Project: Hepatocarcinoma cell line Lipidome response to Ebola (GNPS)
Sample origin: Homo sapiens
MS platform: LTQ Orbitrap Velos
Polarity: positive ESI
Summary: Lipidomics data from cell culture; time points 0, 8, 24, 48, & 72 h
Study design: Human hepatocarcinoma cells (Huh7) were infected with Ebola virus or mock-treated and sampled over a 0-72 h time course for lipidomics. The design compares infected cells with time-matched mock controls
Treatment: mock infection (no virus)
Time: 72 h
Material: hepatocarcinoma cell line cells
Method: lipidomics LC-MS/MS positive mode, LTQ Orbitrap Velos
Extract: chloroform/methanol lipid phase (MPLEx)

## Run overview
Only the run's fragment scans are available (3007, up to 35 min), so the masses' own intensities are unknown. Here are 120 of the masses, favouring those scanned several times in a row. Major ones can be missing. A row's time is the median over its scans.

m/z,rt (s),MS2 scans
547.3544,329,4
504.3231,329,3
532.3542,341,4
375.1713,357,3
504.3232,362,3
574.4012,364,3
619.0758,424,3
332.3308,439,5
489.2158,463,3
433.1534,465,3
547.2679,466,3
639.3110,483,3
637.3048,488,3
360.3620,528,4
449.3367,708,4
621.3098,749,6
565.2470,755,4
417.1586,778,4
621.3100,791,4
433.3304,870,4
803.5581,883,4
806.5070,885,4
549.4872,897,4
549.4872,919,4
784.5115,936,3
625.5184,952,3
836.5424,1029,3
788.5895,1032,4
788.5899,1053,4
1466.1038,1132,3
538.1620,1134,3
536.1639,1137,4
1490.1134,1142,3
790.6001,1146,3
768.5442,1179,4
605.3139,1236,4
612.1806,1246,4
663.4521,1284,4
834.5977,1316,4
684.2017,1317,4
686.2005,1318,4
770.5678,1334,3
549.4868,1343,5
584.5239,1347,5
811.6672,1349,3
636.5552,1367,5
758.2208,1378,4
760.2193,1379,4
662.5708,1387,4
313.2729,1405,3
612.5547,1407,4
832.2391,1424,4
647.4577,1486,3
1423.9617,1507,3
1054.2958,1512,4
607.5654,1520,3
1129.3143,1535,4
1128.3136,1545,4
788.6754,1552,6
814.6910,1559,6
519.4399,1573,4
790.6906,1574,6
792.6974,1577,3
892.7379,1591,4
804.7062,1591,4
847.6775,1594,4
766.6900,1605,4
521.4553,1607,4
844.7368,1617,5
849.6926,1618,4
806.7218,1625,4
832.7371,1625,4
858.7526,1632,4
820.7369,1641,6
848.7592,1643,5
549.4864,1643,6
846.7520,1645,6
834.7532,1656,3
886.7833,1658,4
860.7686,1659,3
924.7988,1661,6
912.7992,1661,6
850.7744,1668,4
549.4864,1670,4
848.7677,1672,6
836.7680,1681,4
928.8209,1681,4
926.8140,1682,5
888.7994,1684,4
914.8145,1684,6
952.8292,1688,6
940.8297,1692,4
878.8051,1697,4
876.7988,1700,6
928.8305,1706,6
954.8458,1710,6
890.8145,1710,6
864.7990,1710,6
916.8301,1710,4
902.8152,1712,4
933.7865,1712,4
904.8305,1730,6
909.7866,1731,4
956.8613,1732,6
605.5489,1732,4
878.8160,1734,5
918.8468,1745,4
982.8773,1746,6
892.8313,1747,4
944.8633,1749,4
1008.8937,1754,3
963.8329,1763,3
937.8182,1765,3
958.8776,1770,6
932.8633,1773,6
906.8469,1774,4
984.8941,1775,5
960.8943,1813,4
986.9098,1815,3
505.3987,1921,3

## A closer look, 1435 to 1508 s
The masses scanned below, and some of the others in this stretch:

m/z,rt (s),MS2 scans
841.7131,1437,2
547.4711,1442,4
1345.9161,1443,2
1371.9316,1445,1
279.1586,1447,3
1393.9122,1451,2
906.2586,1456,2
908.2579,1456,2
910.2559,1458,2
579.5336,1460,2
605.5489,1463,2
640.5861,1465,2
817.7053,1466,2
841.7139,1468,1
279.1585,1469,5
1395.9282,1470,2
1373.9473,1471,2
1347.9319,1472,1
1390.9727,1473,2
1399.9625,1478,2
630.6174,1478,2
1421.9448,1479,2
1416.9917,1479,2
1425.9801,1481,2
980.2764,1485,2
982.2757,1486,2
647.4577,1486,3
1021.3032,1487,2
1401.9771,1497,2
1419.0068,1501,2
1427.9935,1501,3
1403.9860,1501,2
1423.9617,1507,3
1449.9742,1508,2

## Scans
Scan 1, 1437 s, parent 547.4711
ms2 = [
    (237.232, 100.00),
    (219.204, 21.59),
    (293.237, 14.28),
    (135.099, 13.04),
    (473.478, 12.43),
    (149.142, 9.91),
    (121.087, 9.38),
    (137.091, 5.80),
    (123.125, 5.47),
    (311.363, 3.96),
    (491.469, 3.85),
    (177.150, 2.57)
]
Best ion formula, uncertain: C35H63O4+. This scan alone may not settle the call.

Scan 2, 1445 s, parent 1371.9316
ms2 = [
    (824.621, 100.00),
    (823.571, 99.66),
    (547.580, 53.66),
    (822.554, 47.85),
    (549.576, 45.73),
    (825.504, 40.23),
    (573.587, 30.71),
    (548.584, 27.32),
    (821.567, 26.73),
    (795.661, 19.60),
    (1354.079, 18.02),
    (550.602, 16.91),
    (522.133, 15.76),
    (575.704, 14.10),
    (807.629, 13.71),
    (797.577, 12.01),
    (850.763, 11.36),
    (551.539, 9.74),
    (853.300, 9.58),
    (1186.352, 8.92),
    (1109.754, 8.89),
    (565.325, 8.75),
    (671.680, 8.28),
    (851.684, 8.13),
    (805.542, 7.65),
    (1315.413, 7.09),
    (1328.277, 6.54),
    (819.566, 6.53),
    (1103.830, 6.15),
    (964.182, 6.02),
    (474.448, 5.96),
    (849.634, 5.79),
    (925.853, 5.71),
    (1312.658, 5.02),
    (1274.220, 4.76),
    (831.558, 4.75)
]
Best ion formula, uncertain: C75H137O17P2+. Another ion of the same compound would help confirm this. Some main peaks are unassigned, so the spectrum may be mixed.

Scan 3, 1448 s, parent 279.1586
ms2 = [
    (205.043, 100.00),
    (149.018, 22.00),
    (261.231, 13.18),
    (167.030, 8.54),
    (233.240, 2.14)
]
Ion formula C16H23O4+; adduct and structure open. This scan alone may not settle the call. Some main peaks are unassigned, so the spectrum may be mixed.

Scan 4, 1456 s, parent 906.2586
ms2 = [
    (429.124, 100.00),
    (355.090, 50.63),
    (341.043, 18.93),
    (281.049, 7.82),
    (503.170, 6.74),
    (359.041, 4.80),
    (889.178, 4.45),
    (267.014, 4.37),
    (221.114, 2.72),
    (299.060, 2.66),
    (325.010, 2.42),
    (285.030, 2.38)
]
Reads as siloxane background ion. This scan alone may not settle the call.

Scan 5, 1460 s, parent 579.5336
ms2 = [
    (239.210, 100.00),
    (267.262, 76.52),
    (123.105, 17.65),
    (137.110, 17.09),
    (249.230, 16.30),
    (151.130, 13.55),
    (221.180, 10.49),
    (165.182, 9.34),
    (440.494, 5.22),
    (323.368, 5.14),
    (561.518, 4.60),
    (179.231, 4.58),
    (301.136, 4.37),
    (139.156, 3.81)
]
Ion formula C37H71O4+; adduct and structure open. This scan alone may not settle the call.

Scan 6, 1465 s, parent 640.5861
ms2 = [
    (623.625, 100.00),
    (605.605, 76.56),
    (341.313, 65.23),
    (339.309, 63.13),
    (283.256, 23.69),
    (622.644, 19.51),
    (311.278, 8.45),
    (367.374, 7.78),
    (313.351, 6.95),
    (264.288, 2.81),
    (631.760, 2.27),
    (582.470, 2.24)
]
Best ion formula, uncertain: C39H78NO5+. This scan alone may not settle the call. Some main peaks are unassigned, so the spectrum may be mixed.

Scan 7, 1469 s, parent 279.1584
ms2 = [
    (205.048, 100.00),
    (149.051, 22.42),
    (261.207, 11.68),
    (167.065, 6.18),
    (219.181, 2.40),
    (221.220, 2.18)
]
Ion formula C16H23O4+; adduct and structure open. This scan alone may not settle the call. Some main peaks are unassigned, so the spectrum may be mixed.

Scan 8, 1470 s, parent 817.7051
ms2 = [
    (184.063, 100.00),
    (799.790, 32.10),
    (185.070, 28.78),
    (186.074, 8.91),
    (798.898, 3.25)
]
Best ion formula, uncertain: C47H96N2O6P+. The selected precursor is its M+2 isotope peak.

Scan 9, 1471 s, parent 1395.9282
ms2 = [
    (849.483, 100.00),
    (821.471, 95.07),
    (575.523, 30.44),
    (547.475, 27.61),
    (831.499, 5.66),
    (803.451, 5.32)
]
Best ion formula, uncertain: C75H138NaO17P2+. This scan alone may not settle the call. Some main peaks are unassigned, so the spectrum may be mixed.

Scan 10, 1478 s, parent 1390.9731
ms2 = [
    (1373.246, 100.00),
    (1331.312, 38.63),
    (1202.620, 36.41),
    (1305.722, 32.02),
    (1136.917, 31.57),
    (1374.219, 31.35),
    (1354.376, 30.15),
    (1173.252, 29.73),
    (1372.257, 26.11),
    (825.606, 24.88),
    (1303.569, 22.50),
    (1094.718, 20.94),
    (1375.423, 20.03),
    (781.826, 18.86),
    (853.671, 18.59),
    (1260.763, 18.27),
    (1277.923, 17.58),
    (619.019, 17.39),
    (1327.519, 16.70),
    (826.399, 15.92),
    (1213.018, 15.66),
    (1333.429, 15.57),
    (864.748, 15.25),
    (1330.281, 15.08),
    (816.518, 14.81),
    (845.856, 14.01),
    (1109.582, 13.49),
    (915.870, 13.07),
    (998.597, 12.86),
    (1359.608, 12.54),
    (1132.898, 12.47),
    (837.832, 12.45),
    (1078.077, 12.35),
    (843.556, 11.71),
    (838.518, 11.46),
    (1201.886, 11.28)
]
Best ion formula, uncertain: C75H142NO17P2+. Another ion of the same compound would help confirm this.

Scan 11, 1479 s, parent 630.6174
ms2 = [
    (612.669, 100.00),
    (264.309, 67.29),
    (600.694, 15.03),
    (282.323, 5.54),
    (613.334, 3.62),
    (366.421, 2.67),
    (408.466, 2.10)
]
Ion formula C42H80NO2+; adduct and structure open. This scan alone may not settle the call. Some main peaks are unassigned, so the spectrum may be mixed.

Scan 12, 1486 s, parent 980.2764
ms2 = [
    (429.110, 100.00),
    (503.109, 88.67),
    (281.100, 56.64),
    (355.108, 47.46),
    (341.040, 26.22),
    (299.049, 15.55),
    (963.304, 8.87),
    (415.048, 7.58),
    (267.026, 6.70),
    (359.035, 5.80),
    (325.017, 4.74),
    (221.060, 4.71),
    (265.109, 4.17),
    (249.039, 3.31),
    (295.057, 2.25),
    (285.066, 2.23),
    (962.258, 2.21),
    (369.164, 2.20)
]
Reads as siloxane background ion. This scan alone may not settle the call.

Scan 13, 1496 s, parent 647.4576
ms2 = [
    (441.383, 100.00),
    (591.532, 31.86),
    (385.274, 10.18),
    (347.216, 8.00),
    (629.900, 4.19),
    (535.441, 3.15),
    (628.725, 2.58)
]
Best ion formula, uncertain: C42H64O3P+. This scan alone may not settle the call.

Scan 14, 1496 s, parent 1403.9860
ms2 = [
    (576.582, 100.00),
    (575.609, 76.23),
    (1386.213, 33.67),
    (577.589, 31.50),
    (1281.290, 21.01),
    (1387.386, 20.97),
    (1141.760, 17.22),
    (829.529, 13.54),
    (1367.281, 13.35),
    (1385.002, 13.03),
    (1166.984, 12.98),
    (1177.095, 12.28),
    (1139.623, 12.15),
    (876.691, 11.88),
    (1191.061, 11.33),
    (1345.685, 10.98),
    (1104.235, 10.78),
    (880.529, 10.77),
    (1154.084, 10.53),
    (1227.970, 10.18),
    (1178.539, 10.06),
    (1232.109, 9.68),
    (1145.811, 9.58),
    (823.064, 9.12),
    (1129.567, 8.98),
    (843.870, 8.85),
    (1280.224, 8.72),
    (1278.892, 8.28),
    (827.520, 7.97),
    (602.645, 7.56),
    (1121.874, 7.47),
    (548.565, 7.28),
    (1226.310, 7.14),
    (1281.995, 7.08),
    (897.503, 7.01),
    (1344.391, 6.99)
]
Best ion formula, uncertain: C77H145O17P2+. Another ion of the same compound would help confirm this. Some main peaks are unassigned, so the spectrum may be mixed.

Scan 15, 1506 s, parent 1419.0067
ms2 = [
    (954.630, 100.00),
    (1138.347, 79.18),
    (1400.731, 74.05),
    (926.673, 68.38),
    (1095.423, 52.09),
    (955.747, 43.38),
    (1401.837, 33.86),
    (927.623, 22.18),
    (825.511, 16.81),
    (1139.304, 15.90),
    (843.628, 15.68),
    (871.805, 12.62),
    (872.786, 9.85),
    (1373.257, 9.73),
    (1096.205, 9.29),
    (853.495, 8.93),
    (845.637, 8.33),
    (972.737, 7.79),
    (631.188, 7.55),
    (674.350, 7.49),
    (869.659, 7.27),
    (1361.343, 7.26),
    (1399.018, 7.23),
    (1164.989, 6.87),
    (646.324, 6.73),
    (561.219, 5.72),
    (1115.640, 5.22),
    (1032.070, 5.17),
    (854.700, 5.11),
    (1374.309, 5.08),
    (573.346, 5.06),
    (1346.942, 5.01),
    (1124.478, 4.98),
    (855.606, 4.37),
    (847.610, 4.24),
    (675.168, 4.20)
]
Best ion formula, uncertain: C77H146NO17P2+. Another ion of the same compound would help confirm this.

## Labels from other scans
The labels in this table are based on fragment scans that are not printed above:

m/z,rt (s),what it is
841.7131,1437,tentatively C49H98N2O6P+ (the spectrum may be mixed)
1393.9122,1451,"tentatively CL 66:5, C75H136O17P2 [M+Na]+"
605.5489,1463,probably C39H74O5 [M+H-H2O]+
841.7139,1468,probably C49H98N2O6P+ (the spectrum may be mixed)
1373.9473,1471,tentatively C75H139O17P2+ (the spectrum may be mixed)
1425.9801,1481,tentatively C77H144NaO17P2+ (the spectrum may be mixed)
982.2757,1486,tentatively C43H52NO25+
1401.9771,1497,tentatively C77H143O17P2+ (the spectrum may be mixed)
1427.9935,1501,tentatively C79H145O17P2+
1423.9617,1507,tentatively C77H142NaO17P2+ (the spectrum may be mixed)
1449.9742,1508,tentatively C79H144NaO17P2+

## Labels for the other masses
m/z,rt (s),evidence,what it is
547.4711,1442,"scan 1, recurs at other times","tentatively C35H63O4+ (perhaps background, or a peak's tail)"
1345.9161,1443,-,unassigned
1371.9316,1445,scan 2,tentatively C75H137O17P2+ (the spectrum may be mixed)
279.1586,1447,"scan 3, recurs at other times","probably C16H23O4+ (the spectrum may be mixed) (perhaps background, or a peak's tail)"
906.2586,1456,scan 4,probably a siloxane background ion
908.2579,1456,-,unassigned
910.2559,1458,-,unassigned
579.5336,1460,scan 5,probably C37H71O4+
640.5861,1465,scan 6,tentatively C39H78NO5+ (the spectrum may be mixed)
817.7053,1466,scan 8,perhaps an isotope peak of C47H96N2O6P+
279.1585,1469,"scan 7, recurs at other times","probably C16H23O4+ (the spectrum may be mixed) (perhaps background, or a peak's tail)"
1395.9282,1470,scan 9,tentatively C75H138NaO17P2+ (the spectrum may be mixed)
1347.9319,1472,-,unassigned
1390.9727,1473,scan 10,tentatively C75H142NO17P2+
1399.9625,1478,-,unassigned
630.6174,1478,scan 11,probably C42H80NO2+ (the spectrum may be mixed)
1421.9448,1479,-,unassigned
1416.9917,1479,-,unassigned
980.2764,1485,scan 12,probably a siloxane background ion
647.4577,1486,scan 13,tentatively C42H64O3P+
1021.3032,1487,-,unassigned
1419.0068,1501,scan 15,tentatively C77H146NO17P2+
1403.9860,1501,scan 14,tentatively C77H145O17P2+ (the spectrum may be mixed)